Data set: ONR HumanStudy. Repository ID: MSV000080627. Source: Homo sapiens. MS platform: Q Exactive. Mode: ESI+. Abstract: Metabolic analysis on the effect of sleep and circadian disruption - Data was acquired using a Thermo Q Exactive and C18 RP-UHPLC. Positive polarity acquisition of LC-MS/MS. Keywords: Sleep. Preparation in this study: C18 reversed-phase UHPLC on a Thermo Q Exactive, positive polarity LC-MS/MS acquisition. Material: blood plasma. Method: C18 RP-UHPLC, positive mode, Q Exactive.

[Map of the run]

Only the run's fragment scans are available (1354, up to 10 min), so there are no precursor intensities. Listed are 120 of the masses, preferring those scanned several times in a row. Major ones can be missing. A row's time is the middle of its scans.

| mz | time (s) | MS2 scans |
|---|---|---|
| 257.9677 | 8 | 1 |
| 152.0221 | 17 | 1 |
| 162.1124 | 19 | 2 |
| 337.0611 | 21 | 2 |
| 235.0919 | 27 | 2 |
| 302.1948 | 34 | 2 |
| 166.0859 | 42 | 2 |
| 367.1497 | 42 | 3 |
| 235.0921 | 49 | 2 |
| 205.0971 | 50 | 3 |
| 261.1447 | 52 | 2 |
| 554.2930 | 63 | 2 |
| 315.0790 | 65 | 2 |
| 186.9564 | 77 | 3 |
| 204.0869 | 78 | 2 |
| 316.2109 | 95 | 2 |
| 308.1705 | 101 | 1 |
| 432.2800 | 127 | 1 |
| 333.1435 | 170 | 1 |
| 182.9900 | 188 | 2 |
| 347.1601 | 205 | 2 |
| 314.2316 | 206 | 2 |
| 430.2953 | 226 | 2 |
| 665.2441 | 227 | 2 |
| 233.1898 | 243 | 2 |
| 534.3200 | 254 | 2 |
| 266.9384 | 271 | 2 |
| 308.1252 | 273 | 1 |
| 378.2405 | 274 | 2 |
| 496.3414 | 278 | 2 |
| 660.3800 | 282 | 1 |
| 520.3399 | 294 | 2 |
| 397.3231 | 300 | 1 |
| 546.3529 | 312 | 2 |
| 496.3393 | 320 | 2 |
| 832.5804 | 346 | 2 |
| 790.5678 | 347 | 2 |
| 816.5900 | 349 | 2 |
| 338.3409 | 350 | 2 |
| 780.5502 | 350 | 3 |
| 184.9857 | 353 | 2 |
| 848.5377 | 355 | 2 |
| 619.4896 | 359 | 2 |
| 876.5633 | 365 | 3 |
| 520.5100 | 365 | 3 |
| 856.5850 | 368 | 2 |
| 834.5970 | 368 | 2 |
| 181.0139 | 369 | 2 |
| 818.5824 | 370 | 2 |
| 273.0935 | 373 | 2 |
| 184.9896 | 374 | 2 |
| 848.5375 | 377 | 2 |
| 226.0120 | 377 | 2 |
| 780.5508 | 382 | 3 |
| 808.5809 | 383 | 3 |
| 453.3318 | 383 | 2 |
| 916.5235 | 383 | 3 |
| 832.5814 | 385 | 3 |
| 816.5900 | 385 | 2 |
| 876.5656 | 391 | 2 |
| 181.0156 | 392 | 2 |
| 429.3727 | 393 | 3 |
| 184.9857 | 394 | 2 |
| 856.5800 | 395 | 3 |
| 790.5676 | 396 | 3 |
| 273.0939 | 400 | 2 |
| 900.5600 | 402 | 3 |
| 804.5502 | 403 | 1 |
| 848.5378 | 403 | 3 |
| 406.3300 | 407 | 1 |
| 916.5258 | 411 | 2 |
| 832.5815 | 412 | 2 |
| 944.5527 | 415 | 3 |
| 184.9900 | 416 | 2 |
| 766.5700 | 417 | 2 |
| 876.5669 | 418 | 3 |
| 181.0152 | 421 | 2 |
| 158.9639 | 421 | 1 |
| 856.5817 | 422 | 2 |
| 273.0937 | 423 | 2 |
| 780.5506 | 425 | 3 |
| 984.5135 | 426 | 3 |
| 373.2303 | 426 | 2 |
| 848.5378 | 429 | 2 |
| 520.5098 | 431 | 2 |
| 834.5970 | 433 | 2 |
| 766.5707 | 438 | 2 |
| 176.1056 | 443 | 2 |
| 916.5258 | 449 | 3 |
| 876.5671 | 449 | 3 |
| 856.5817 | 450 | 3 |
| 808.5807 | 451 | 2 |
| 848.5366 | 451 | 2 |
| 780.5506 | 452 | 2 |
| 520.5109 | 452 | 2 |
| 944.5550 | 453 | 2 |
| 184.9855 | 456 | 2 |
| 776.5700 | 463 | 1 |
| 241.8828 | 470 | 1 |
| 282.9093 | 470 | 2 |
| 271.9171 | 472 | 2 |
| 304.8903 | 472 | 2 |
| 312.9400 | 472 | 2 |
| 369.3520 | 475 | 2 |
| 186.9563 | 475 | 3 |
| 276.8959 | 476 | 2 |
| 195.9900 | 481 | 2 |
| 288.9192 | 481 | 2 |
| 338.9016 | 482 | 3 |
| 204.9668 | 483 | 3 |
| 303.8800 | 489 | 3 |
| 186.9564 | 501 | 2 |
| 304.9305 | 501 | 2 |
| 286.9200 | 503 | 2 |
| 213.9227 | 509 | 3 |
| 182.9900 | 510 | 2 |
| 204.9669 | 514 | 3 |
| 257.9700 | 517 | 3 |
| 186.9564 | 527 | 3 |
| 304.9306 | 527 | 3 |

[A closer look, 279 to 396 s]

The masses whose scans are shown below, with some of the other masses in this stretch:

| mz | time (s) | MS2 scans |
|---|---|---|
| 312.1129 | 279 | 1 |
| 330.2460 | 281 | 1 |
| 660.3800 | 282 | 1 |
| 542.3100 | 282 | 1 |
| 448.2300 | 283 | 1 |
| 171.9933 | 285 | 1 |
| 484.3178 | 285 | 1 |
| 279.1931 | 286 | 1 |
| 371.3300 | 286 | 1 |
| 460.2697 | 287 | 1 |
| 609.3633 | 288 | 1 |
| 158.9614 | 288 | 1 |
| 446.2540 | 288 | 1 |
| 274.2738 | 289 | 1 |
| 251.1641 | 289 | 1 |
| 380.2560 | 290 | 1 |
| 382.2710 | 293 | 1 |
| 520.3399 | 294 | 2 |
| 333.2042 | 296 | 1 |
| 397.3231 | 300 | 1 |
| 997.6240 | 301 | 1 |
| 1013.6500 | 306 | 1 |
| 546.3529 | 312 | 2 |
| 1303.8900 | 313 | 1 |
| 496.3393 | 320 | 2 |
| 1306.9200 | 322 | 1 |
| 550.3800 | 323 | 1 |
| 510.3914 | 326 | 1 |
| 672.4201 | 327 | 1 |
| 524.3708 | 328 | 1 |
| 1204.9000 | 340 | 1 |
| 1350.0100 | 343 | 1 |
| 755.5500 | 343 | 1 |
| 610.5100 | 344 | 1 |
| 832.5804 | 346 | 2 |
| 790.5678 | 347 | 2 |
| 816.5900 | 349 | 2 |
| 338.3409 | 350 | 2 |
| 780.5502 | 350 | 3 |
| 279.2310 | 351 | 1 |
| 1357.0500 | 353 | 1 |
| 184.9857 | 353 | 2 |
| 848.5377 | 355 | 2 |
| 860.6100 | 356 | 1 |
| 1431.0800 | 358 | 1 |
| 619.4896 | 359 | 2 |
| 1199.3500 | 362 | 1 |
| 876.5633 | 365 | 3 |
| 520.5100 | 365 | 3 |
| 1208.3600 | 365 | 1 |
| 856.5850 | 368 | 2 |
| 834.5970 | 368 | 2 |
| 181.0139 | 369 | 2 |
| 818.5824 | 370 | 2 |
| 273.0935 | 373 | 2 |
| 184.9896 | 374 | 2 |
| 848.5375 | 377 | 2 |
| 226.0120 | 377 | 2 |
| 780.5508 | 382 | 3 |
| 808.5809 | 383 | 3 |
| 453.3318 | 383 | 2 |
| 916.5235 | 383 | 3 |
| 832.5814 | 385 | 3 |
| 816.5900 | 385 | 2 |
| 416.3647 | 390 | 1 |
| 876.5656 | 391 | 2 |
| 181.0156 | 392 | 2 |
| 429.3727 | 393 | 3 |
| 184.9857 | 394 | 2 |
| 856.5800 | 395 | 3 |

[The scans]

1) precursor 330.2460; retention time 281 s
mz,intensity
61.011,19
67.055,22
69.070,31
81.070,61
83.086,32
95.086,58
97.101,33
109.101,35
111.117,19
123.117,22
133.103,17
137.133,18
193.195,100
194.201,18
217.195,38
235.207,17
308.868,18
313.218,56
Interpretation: Mass differences fit NH3 to 313.218. Small ions: 109.101 C8H13+, 97.101 C7H13+, 95.086 C7H11+, 83.086 C6H11+, 81.070 C6H9+. Tentative formulas, best first: C18H36NO2S+, score 0.87. If right, neutral C18H35NO2S, [M+H]+.

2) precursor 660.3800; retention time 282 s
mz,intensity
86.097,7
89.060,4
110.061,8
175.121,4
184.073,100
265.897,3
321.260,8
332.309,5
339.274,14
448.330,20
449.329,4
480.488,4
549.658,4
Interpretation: Small ions: 110.061 C6H8NO+, 86.097 C5H12N+.

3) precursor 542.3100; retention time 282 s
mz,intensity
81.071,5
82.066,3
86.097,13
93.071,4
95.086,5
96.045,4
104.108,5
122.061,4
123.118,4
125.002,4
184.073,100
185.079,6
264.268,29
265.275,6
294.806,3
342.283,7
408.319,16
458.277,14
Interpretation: Ion formula probably C24H49NO10P+. This scan alone may not settle the call.

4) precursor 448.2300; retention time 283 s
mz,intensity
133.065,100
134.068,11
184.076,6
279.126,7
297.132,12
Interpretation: Ion C24H34NO7+, likely [M+NH4]+ of C24H30O7; structure open. Likely class: Benzene and substituted derivatives.

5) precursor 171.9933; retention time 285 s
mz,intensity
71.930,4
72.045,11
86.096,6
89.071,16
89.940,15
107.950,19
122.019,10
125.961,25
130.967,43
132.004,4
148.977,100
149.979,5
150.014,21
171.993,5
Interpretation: Reads as inorganic or metal-containing ion.

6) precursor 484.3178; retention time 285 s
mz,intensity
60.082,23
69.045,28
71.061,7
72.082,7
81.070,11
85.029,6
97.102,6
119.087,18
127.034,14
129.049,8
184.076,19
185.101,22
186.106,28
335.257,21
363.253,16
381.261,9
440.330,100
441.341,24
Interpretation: Mass differences fit CO2 to 440.330. Small ions: 119.087 C9H11+, 81.070 C6H9+, 71.061 C3H7N2+, 69.045 C3H5N2+, 60.082 C3H10N+.

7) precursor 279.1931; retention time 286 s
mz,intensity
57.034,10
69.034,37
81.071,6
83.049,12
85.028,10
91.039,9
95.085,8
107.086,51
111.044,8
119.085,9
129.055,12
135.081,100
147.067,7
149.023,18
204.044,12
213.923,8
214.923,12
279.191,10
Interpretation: Small ions: 119.085 C9H11+, 107.086 C8H11+, 91.039 C3H7O3+, 85.028 C4H5O2+, 57.034 C3H5O+. Tentative formulas, best first: C17H27O3+, score 0.17.

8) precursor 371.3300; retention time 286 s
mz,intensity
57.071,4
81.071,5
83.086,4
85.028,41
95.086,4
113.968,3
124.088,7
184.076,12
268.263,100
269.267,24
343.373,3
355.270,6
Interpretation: Ion C21H43N2O3+, likely [M]+ of C21H43N2O3; structure open.

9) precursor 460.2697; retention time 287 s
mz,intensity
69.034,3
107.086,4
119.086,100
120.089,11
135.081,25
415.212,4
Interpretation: Ion formula probably C26H38NO6+. This scan alone may not settle the call.

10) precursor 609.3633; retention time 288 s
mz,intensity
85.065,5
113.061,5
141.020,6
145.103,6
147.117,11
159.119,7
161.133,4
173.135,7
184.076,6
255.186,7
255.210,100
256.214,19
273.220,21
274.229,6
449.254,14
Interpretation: Ion C33H53O10+, likely [M+H]+ of C33H52O10; structure open. Likely class: Steroids and steroid derivatives.

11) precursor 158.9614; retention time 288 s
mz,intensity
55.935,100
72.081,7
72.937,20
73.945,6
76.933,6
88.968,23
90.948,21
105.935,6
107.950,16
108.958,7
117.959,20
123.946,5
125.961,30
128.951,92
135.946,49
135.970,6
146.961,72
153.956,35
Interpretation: Reads as salt cluster ion.

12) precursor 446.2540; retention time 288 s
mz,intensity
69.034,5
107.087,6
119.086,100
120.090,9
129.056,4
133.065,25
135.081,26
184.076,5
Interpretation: Ion C25H36NO6+, likely [M+NH4]+ of C25H32O6; structure open.
Candidates for C25H32O6 [M+NH4]+, with the chance of each: Cc1ccc(C2OC(C(O)CO)C3OC(c4ccc(C)c(C)c4)OC(C)C3O2)cc1C (0.13); Cc1ccc(C2OC3COC(c4ccc(C(C)C)cc4)OC3C(C(O)CO)O2)cc1C (0.09); Cc1ccc(C2OCC3OC(c4ccc(C(C)C)cc4)OC(C(O)CO)C3O2)cc1C (0.05); something else (0.73)

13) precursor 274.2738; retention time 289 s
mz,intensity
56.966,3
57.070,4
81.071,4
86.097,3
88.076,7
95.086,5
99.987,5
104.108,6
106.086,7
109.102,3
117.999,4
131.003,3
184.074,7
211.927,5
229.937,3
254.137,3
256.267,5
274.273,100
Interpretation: Small ions: 106.086 C4H12NO2+, 104.108 C5H14NO+, 88.076 C4H10NO+, 86.097 C5H12N+, 57.070 C4H9+.

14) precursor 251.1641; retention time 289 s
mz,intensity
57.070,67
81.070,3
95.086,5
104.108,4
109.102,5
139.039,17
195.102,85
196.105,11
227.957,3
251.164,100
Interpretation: Mass differences fit C4H8 to 195.102. [M+H]+ of C15H22O3; best candidate, uncertain: 3,5-Di-Tert-Butyl-4-Hydroxybenzoic Acid, CC(C)(C)c1cc(C(=O)O)cc(C(C)(C)C)c1O. Likely class: Benzene and substituted derivatives.
Candidates for C15H22O3 [M+H]+, with the chance of each: 3,5-Di-Tert-Butyl-4-Hydroxybenzoic Acid, CC(C)(C)c1cc(C(=O)O)cc(C(C)(C)C)c1O (0.69); something else (0.31)

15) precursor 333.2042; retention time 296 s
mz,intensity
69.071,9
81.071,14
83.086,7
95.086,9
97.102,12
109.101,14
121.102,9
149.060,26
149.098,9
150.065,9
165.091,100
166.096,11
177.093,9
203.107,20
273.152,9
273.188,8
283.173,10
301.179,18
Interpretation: Ion C20H29O4+, likely [M+H]+ of C20H28O4; structure open.

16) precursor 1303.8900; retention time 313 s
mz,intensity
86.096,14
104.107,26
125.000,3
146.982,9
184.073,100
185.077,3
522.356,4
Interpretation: Small ions: 104.107 C5H14NO+, 86.096 C5H12N+.

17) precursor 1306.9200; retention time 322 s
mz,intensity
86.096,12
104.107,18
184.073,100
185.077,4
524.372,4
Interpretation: Small ions: 104.107 C5H14NO+, 86.096 C5H12N+.

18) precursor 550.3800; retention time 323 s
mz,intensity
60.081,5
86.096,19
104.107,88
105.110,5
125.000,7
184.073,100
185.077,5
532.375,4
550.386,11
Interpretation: Small ions: 104.107 C5H14NO+, 86.096 C5H12N+, 60.081 C3H10N+.

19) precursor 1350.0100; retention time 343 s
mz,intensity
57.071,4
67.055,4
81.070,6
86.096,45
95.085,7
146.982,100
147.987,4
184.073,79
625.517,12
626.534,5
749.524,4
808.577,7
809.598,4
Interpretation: Small ions: 95.085 C7H11+, 86.096 C5H12N+, 81.070 C6H9+.

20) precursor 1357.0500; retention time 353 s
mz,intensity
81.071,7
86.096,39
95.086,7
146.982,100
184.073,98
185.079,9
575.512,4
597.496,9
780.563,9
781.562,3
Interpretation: Small ions: 95.086 C7H11+, 86.096 C5H12N+, 81.071 C6H9+.

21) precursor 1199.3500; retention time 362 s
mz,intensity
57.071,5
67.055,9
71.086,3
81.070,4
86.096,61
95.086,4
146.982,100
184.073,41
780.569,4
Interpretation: Small ions: 86.096 C5H12N+, 67.055 C5H7+, 57.071 C4H9+.

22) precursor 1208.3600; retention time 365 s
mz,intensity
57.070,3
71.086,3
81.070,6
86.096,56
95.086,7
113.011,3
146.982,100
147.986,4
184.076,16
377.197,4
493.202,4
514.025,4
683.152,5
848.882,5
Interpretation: Small ions: 95.086 C7H11+, 86.096 C5H12N+, 81.070 C6H9+.

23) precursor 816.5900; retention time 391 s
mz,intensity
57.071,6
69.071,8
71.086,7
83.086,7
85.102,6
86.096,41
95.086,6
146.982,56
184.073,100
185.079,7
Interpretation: Ion formula probably C46H84NNaO7P+. Likely class: Glycerophospholipids.

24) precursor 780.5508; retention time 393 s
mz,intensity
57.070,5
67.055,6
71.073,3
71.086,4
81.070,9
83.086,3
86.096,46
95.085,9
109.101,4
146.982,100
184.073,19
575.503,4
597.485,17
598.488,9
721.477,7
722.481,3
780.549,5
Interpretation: Ion C42H80NNaO8P+, likely [M+Na]+ of C42H80NO8P; structure open. Likely class: Glycerophospholipids.

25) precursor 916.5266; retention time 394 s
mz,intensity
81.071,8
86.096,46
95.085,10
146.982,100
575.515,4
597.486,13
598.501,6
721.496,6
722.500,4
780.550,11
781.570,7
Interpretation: Small ions: 95.085 C7H11+, 86.096 C5H12N+, 81.071 C6H9+.

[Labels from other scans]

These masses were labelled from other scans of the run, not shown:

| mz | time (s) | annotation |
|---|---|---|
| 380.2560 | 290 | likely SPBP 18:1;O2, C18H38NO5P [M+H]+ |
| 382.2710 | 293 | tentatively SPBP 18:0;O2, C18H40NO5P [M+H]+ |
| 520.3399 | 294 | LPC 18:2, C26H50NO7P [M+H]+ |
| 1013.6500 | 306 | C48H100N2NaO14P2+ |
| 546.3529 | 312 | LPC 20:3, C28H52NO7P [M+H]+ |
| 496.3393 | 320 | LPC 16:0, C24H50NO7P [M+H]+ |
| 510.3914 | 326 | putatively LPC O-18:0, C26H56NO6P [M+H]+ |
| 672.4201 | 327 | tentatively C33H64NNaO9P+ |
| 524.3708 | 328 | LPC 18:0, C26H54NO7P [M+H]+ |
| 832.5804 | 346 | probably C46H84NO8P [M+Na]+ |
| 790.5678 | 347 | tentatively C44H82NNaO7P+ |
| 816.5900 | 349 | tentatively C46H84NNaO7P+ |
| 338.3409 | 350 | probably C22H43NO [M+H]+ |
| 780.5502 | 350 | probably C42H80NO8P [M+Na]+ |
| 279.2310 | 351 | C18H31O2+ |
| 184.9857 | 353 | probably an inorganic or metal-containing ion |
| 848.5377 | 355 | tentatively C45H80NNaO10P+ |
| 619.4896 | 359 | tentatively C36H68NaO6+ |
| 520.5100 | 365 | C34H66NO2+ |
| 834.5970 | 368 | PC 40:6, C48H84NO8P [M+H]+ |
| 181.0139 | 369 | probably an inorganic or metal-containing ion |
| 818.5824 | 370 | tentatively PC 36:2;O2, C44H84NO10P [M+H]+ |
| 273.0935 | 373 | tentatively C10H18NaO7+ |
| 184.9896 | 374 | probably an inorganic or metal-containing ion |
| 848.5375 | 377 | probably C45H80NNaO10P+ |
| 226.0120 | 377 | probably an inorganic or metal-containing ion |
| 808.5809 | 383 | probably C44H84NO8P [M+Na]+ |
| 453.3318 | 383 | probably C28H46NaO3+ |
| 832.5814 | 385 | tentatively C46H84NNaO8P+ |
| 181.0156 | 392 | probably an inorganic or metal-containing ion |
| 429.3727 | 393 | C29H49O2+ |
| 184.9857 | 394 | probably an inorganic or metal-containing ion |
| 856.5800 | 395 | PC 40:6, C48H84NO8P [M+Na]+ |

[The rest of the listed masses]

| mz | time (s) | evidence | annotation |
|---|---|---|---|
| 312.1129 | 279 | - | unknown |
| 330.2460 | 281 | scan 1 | unknown |
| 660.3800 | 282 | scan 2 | unknown |
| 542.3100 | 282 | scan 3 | tentatively C24H49NO10P+ |
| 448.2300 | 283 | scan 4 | probably C24H30O7 [M+NH4]+ |
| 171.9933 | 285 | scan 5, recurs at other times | probably an inorganic or metal-containing ion (perhaps background, or a peak's tail) |
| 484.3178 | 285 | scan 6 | unknown |
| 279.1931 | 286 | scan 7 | unknown |
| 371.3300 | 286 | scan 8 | probably C21H43N2O3 [M]+ |
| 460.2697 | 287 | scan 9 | tentatively C26H38NO6+ |
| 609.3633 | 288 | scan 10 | probably C33H52O10 [M+H]+ |
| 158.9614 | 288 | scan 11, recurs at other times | probably a salt cluster ion (perhaps background, or a peak's tail) |
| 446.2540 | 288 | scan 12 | probably C25H32O6 [M+NH4]+ |
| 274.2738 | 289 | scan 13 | unknown |
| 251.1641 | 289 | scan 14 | tentatively 3,5-Di-Tert-Butyl-4-Hydroxybenzoic Acid, C15H22O3 [M+H]+, usually a lab contaminant |
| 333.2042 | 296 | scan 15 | probably C20H28O4 [M+H]+ |
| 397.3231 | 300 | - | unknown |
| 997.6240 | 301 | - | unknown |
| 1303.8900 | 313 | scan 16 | unknown |
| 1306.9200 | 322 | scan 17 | unknown |
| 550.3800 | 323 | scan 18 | unknown |
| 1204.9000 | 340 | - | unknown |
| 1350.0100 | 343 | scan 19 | unknown |
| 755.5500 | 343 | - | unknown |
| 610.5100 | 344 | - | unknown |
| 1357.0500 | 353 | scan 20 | unknown |
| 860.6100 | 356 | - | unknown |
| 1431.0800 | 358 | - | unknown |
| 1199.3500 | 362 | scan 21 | unknown |
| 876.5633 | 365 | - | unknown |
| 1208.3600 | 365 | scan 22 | unknown |
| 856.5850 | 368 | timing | probably [M+Na]+ of the molecule that gives 834.5970 (PC 40:6) |
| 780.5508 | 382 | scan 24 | probably C42H80NO8P [M+Na]+ |
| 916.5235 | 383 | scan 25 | unknown |
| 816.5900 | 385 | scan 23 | tentatively C46H84NNaO7P+ |
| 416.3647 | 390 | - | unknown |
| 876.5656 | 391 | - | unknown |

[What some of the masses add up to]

- At 368 s, 2 masses probably come from one molecule, PC 40:6 (C48H84NO8P): 834.5970 [M+H]+ and 856.5850 [M+Na]+.